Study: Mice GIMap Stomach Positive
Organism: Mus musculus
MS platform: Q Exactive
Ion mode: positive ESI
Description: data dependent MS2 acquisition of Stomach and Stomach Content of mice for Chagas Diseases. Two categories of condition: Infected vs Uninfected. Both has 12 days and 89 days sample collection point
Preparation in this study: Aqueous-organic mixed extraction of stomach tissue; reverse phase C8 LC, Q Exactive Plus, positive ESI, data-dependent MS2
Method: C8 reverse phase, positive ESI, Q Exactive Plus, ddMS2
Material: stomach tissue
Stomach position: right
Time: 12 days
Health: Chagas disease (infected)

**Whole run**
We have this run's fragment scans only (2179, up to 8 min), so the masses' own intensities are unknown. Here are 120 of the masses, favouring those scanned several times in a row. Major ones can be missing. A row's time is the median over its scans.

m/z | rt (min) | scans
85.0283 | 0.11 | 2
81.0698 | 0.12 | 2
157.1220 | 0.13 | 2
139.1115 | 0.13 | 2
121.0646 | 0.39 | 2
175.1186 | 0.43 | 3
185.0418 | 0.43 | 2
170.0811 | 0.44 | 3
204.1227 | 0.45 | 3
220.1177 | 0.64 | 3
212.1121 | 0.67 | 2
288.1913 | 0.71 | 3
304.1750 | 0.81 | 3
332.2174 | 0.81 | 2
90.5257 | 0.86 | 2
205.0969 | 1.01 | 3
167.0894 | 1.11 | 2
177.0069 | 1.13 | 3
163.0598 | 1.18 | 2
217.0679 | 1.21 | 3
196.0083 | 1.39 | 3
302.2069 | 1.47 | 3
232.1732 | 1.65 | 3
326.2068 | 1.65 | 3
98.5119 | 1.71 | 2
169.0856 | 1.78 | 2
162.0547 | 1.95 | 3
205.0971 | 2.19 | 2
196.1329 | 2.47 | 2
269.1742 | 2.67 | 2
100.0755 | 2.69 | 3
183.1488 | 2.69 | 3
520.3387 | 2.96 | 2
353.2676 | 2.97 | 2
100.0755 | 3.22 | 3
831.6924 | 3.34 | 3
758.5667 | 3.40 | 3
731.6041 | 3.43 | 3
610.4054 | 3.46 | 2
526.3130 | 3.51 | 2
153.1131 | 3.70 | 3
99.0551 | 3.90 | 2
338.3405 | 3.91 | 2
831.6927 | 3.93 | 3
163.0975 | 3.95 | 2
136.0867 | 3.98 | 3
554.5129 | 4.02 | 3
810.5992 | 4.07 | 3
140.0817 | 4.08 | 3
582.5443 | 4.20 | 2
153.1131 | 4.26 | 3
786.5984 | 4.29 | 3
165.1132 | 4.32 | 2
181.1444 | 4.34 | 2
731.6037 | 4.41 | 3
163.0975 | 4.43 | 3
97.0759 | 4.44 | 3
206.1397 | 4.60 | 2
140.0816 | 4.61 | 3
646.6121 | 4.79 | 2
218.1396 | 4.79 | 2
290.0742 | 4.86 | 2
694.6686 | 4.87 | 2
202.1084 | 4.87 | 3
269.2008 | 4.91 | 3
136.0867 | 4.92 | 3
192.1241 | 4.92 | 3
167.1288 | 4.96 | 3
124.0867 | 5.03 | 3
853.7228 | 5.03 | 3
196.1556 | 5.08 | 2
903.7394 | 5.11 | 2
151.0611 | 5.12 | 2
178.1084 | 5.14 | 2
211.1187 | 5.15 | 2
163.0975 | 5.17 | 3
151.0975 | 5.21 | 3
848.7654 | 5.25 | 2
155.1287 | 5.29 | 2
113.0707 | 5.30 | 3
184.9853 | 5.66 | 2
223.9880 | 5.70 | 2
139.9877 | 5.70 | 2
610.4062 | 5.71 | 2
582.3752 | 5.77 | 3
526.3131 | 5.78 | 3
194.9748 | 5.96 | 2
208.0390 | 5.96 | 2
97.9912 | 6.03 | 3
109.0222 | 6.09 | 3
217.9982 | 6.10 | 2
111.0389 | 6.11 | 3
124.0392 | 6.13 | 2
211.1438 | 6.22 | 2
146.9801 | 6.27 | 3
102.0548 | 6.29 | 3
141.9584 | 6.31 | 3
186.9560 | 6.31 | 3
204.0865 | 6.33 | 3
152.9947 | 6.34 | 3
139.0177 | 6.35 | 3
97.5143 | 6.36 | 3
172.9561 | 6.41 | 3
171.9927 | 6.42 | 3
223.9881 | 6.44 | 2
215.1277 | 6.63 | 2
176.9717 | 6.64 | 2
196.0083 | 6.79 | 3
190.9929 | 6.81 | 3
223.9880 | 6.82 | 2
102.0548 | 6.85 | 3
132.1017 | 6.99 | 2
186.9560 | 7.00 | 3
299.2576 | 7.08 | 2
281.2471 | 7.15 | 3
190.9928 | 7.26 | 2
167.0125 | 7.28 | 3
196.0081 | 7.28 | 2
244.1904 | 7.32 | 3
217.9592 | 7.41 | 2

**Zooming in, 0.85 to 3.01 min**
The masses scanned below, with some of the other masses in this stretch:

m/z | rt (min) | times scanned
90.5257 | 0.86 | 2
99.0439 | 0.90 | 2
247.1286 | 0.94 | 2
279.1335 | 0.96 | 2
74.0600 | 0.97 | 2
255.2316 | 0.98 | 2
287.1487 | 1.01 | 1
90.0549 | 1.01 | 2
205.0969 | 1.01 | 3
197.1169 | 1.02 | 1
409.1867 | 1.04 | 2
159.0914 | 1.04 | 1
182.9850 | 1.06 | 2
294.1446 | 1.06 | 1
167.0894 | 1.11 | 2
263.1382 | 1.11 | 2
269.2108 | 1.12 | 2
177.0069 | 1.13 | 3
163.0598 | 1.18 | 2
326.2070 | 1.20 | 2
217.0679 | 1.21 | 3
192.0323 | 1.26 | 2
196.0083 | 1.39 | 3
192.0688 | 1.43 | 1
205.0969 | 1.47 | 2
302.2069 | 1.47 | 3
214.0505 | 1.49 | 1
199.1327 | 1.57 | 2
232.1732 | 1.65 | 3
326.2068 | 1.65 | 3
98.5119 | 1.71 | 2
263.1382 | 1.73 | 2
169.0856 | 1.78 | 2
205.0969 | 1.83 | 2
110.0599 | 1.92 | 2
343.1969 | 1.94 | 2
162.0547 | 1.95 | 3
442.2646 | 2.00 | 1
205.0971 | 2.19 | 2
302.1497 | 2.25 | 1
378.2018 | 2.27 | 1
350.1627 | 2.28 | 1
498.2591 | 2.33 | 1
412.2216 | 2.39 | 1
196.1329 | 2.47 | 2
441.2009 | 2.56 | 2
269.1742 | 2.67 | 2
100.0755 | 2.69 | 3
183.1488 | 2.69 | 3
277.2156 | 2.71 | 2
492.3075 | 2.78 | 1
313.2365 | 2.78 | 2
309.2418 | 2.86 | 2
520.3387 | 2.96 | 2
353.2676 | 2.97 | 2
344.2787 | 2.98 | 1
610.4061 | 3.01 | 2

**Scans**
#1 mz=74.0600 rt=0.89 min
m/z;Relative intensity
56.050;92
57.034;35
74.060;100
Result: [M+H]+ of C3H7NO; best candidate, uncertain: Aminoacetone, CC(=O)CN.
Peaks:
  74.060 C3H8NO+ precursor
  57.034 C3H5O+ (loss of NH3)
  56.050 C3H6N+ (loss of H2O)
Possible structures for C3H7NO [M+H]+ (probability):
  Aminoacetone, CC(=O)CN 0.52
  not listed 0.48

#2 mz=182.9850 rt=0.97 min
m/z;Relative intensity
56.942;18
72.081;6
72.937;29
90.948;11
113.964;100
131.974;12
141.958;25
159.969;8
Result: Likely inorganic or metal-containing ion.

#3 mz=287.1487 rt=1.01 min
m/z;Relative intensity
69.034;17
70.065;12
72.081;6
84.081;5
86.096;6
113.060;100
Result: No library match. Formula: undetermined. Small ions: 113.060 C6H9O2+, 86.096 C5H12N+, 72.081 C4H10N+, 70.065 C4H8N+, 69.034 C4H5O+.

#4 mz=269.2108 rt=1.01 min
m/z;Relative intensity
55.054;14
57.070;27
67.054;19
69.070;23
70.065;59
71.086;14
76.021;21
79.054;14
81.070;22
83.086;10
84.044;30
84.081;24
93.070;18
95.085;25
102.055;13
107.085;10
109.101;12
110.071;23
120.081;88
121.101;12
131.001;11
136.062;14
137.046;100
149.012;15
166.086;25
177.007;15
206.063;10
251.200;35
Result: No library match. Formula: undetermined. Precursor loses H2O to 251.200. Small ions: 121.101 C9H13+, 109.101 C8H13+, 107.085 C8H11+, 95.085 C7H11+, 93.070 C7H9+, 83.086 C6H11+, 81.070 C6H9+, 79.054 C6H7+, 71.086 C5H11+, 69.070 C5H9+, 67.054 C5H7+, 57.070 C4H9+, 55.054 C4H7+.

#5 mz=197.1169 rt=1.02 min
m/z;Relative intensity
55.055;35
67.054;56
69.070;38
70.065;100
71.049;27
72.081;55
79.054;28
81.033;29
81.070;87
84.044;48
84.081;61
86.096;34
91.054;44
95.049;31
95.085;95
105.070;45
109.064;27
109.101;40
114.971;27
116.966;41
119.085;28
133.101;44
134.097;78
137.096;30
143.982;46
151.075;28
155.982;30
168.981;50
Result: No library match. Formula: undetermined. Precursor loses C2H6O to 151.075, C2H4O2 to 137.096, CH2O2 + H2O to 133.101. Small ions: 137.096 C9H13O+, 134.097 C9H12N+, 133.101 C10H13+, 119.085 C9H11+, 109.101 C8H13+, 105.070 C8H9+, 95.085 C7H11+, 95.049 C6H7O+, 91.054 C7H7+, 86.096 C5H12N+, 81.070 C6H9+, 81.033 C5H5O+, 79.054 C6H7+, 72.081 C4H10N+, 71.049 C4H7O+, 69.070 C5H9+, 67.054 C5H7+, 55.055 C4H7+. Possible markers: 91.054 (benzyl or tropylium), 86.096 (leucine or isoleucine immonium).

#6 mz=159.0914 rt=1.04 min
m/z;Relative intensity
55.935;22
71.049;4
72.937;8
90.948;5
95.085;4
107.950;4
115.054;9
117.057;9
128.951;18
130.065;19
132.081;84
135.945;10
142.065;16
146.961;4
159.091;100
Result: Ion formula C10H11N2+; adduct and structure open.
Peaks:
  159.091 C10H11N2+ precursor
  142.065 C10H8N+ (loss of NH3)
  132.081 C9H10N+ (loss of HCN)
  130.065 C9H8N+ (loss of CH3N)
  117.057 C8H7N+•
  115.054 C9H7+ (loss of CH4N2)
Possible structures for C10H12N2O [M+H-H2O]+ (probability):
  2-amino-1-(1H-indol-3-yl)ethanol, NCC(O)c1c[nH]c2ccccc12 0.11
  not listed 0.89

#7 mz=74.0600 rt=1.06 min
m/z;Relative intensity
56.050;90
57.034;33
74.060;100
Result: [M+H]+ of C3H7NO; best candidate, uncertain: Aminoacetone, CC(=O)CN.
Peaks:
  74.060 C3H8NO+ precursor
  57.034 C3H5O+ (loss of NH3)
  56.050 C3H6N+ (loss of H2O)
Possible structures for C3H7NO [M+H]+ (probability):
  Aminoacetone, CC(=O)CN 0.52
  not listed 0.48

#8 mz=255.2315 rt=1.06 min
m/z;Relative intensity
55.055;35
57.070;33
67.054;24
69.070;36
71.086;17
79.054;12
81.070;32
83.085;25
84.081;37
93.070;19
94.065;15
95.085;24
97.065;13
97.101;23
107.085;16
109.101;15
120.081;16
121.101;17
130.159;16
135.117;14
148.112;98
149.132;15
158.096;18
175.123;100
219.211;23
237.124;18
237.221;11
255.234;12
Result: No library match. Formula: undetermined. Precursor loses H2O to 237.221, 2 H2O to 219.211. Small ions: 109.101 C8H13+, 97.101 C7H13+, 97.065 C6H9O+, 95.085 C7H11+, 83.085 C6H11+, 81.070 C6H9+, 71.086 C5H11+, 69.070 C5H9+, 67.054 C5H7+, 57.070 C4H9+, 55.055 C4H7+.

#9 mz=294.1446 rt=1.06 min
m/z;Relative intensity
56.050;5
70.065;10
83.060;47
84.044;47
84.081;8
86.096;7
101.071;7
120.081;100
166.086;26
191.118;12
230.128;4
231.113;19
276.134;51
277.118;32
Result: Tentatively Gln-Phe, NC(=O)CCC(N)C(=O)NC(Cc1ccccc1)C(=O)O or a related isomer (C14H19N3O4, [M+H]+).
Peaks:
  277.118 C14H17N2O4+ (loss of NH3)
  276.134 C14H18N3O3+ (loss of H2O)
  231.113 C13H15N2O2+ (loss of CH5NO2)
  230.128 C13H16N3O+ (loss of CH2O2 + H2O)
  191.118 C11H15N2O+
  166.086 C9H12NO2+
  120.081 C8H10N+
  101.071 C4H9N2O+
  86.096 C5H12N+
  84.081 C5H10N+
  84.044 C4H6NO+
  83.060 C4H7N2+
  70.065 C4H8N+
  56.050 C3H6N+

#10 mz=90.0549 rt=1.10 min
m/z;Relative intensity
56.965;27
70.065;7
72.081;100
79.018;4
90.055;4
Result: Ion formula C3H8NO2+; adduct and structure open. Much of the strong signal is not assigned to this ion.

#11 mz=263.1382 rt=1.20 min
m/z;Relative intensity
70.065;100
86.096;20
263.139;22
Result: Ion formula C14H19N2O3+; adduct and structure open. Class: Carboxylic acids and derivatives.
Peaks:
  263.139 C14H19N2O3+ precursor
  86.096 C5H12N+
  70.065 C4H8N+

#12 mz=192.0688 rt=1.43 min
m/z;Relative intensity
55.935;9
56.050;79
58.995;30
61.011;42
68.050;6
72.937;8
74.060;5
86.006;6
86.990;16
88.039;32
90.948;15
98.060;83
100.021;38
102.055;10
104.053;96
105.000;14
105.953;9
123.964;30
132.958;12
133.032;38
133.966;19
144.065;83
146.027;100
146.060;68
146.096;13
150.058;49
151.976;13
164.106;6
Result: [M+H]+ of N-acetyl-dl-methionine (C7H13NO3S); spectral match. OC(=O)C(CCSC)NC(C)=O.
Peaks:
  150.058 C5H12NO2S+ (loss of C2H2O)
  146.027 C5H8NO2S+ (loss of C2H6O)
  144.065 C6H10NO3+ (loss of CH4S)
  133.032 C5H9O2S+ (loss of C2H5NO)
  105.000 C3H5O2S+ (loss of C4H9NO)
  104.053 C4H10NS+ (loss of C3H4O3)
  102.055 C4H8NO2+ (loss of C3H6OS)
  100.021 C4H6NS+ (loss of C3H8O3)
  98.060 C5H8NO+ (loss of C2H6O2S)
  88.039 C3H6NO2+
  86.006 C3H4NS+
  74.060 C3H8NO+
  68.050 C4H6N+
  61.011 C2H5S+
  58.995 C2H3S+
  56.050 C3H6N+

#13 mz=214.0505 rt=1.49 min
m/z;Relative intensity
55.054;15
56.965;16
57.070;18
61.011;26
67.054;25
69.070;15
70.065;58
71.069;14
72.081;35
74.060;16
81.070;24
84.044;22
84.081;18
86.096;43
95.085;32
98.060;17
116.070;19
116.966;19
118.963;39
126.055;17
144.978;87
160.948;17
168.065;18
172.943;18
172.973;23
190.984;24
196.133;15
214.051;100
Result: Comes out with scan 12, and the two masses fit one molecule, C7H13NO3S, as [M+H]+ there and [M+Na]+ here. The ion is then C7H13NNaO3S+.
Peaks:
  214.051 C7H13NNaO3S+ precursor
  126.055 C6H8NO2+
  116.070 C5H10NO2+ (loss of C2H3NaOS)
  98.060 C5H8NO+
  95.085 C7H11+
  86.096 C5H12N+
  84.081 C5H10N+
  84.044 C4H6NO+
  81.070 C6H9+
  74.060 C3H8NO+
  72.081 C4H10N+
  70.065 C4H8N+
  69.070 C5H9+
  67.054 C5H7+
  61.011 C2H5S+
  57.070 C4H9+
  55.054 C4H7+

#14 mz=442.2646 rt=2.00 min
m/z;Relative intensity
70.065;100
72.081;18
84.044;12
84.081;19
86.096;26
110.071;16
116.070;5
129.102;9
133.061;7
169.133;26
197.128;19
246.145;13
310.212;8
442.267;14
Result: Ion C20H36N5O6+, likely [M+H]+ of C20H35N5O6; structure open.
Peaks:
  442.267 C20H36N5O6+ precursor
  310.212 C16H28N3O3+
  246.145 C10H20N3O4+
  197.128 C10H17N2O2+
  169.133 C9H17N2O+
  133.061 C4H9N2O3+
  129.102 C6H13N2O+
  116.070 C5H10NO2+
  110.071 C5H8N3+
  86.096 C5H12N+
  84.081 C5H10N+
  84.044 C4H6NO+
  72.081 C4H10N+
  70.065 C4H8N+
Possible structures for C20H35N5O6 [M+H]+ (probability):
  CC(C)CC(NC(=O)C(NC(=O)C1CCCN1)C(C)C)C(=O)NC(CC(N)=O)C(=O)O (in silico) 0.10
  CCC(C)C(NC(=O)C(NC(=O)C1CCCN1)C(C)C)C(=O)NC(CC(N)=O)C(=O)O (in silico) 0.05
  not listed 0.85

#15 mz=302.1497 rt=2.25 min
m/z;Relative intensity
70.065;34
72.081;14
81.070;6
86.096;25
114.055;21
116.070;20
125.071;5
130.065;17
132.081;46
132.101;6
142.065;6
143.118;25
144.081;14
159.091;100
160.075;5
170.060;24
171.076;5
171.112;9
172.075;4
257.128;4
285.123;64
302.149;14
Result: Level 3: C16H19N3O3 | [M+H]+ | trp-pro or isomer | c12ccccc1[nH]cc2CC(N)C(=O)N1CCCC1C(=O)O.
Peaks:
  302.149 C16H20N3O3+ precursor
  285.123 C16H17N2O3+ (loss of NH3)
  257.128 C15H17N2O2+ (loss of CH3NO)
  170.060 C11H8NO+
  159.091 C10H11N2+
  144.081 C10H10N+
  132.081 C9H10N+

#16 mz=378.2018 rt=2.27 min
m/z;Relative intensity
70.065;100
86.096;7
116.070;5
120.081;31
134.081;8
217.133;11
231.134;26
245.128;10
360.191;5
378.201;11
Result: Ion C19H28N3O5+, likely [M+H]+ of C19H27N3O5; structure open.
Peaks:
  378.201 C19H28N3O5+ precursor
  360.191 C19H26N3O4+ (loss of H2O)
  245.128 C14H17N2O2+
  231.134 C10H19N2O4+
  217.133 C13H17N2O+
  134.081 C5H12NO3+
  120.081 C8H10N+
  116.070 C5H10NO2+
  86.096 C5H12N+
  70.065 C4H8N+

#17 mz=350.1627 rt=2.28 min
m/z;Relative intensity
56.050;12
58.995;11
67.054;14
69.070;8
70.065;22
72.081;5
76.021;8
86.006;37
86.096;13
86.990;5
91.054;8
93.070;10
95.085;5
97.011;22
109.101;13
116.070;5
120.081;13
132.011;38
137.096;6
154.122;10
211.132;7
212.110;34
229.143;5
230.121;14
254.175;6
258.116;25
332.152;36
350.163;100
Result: Ion C15H28NO6S+, likely [M+H]+ of C15H27NO6S; structure open.
Peaks:
  350.163 C15H28NO6S+ precursor
  332.152 C15H26NO5S+ (loss of H2O)
  258.116 C12H20NO3S+ (loss of C3H8O3)
  254.175 C14H24NO3+ (loss of CH4O3S)
  230.121 C11H20NO2S+
  229.143 C12H21O4+
  212.110 C11H18NOS+
  211.132 C12H19O3+
  154.122 C9H16NO+
  137.096 C9H13O+
  132.011 C4H6NO2S+
  120.081 C8H10N+
  116.070 C5H10NO2+
  109.101 C8H13+
  97.011 C5H5S+
  95.085 C7H11+
  93.070 C7H9+
  91.054 C7H7+
  86.990 C3H3OS+
  86.096 C5H12N+
  86.006 C3H4NS+
  76.021 C2H6NS+
  72.081 C4H10N+
  70.065 C4H8N+
  69.070 C5H9+
  67.054 C5H7+
  58.995 C2H3S+
  56.050 C3H6N+
Possible structures for C15H27NO6S [M+H]+ (probability):
  O=C(CCCCCCCC1NC(C(=O)O)CS1)OCC(O)CO (in silico) 0.21
  not listed 0.79

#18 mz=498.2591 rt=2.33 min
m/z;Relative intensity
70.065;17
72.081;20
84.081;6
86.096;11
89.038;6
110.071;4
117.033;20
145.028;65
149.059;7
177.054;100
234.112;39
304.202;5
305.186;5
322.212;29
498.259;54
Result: Tentative: Di-feruloyl-spermidine (C27H35N3O6, [M+H]+), Oc1ccc(C=CC(=O)NCCCCNCCCNC(=O)C=Cc2ccc(O)c(OC)c2)cc1OC, or a close isomer.
Peaks:
  498.259 C27H36N3O6+ precursor
  322.212 C17H28N3O3+
  305.186 C17H25N2O3+
  234.112 C13H16NO3+
  177.054 C10H9O3+
  145.028 C9H5O2+

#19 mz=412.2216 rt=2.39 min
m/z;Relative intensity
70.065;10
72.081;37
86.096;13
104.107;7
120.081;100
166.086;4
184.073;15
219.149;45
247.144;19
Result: Ion C23H30N3O4+, likely [M+H]+ of C23H29N3O4; structure open.
Peaks:
  247.144 C14H19N2O2+
  219.149 C13H19N2O+
  166.086 C9H12NO2+
  120.081 C8H10N+
  104.107 C5H14NO+
  86.096 C5H12N+
  72.081 C4H10N+
  70.065 C4H8N+

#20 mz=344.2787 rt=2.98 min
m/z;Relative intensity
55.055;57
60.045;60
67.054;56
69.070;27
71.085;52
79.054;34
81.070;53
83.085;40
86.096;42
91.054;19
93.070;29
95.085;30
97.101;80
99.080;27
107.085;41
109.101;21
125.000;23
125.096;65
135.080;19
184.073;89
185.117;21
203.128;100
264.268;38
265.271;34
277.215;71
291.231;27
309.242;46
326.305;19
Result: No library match. Formula: undetermined. Precursor loses H2O + NH3 to 309.242. Small ions: 135.080 C9H11O+, 125.096 C8H13O+, 109.101 C8H13+, 107.085 C8H11+, 99.080 C6H11O+, 97.101 C7H13+, 95.085 C7H11+, 93.070 C7H9+, 91.054 C7H7+, 86.096 C5H12N+, 83.085 C6H11+, 81.070 C6H9+, 79.054 C6H7+, 71.085 C5H11+, 69.070 C5H9+, 67.054 C5H7+, 60.045 C2H6NO+, 55.055 C4H7+. Possible markers: 91.054 (benzyl or tropylium).

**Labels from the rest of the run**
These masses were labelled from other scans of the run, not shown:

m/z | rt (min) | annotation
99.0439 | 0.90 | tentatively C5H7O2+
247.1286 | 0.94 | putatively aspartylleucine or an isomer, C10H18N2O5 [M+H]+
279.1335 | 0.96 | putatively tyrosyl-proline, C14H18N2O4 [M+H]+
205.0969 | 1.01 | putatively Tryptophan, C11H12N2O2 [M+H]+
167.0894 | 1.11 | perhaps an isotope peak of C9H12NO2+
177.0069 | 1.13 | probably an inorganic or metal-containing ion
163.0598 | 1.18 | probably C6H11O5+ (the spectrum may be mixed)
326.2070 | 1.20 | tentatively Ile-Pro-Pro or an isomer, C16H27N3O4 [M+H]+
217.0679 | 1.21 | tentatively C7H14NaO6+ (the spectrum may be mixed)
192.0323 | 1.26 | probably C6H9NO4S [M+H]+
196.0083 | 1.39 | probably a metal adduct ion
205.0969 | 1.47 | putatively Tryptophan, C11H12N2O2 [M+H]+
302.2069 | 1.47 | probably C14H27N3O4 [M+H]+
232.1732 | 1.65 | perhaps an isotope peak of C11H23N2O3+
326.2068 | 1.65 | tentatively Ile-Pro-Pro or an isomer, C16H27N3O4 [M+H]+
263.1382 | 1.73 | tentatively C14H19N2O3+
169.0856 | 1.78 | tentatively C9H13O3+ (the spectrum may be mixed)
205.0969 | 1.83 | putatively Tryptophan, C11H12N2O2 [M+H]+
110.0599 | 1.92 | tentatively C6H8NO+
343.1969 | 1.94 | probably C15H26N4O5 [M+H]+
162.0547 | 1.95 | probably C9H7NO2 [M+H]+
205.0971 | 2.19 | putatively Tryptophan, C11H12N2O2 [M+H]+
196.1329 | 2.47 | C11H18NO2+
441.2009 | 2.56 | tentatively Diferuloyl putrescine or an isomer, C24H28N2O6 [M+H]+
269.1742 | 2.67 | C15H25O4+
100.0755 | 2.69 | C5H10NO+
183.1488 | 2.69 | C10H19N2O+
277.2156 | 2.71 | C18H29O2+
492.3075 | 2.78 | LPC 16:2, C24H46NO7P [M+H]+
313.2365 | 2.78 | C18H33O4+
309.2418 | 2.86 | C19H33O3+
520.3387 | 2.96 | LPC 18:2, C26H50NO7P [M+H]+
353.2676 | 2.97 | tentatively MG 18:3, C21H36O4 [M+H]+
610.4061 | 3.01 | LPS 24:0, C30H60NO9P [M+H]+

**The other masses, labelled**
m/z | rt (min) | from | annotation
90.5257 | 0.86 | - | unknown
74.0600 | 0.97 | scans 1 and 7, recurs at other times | tentatively Aminoacetone, C3H7NO [M+H]+ (perhaps background, or a peak's tail)
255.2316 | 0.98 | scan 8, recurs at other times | unknown (perhaps background, or a peak's tail)
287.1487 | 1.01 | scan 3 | unknown
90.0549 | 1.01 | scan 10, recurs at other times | probably C3H8NO2+ (the spectrum may be mixed) (perhaps background, or a peak's tail)
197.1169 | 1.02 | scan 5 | unknown
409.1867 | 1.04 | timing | probably [2M+H]+ of the molecule that gives 205.0969 (putatively Tryptophan)
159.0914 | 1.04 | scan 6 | C10H11N2+
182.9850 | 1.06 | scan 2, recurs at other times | probably an inorganic or metal-containing ion (perhaps background, or a peak's tail)
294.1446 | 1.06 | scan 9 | tentatively Gln-Phe or an isomer, C14H19N3O4 [M+H]+
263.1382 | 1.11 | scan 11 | C14H19N2O3+
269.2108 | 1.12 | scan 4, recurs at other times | unknown (perhaps background, or a peak's tail)
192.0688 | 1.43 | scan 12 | putatively N-acetyl-dl-methionine, C7H13NO3S [M+H]+
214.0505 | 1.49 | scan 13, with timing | probably [M+Na]+ of the molecule that gives 192.0688 (putatively N-acetyl-dl-methionine)
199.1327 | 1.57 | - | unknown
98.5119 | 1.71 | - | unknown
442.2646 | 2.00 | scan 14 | probably C20H35N5O6 [M+H]+
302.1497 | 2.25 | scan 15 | tentatively trp-pro or an isomer, C16H19N3O3 [M+H]+
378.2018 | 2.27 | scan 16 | probably C19H27N3O5 [M+H]+
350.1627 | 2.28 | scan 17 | probably C15H27NO6S [M+H]+
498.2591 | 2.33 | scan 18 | tentatively Di-feruloyl-spermidine or an isomer, C27H35N3O6 [M+H]+
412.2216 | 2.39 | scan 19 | probably C23H29N3O4 [M+H]+
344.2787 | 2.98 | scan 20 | unknown

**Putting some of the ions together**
- At 1.01 min, 2 masses probably come from one molecule, putatively Tryptophan (C11H12N2O2): 205.0969 [M+H]+ and 409.1867 [2M+H]+.
- At 1.43 min, 2 masses probably come from one molecule, putatively N-acetyl-dl-methionine (C7H13NO3S): 192.0688 [M+H]+ and 214.0505 [M+Na]+.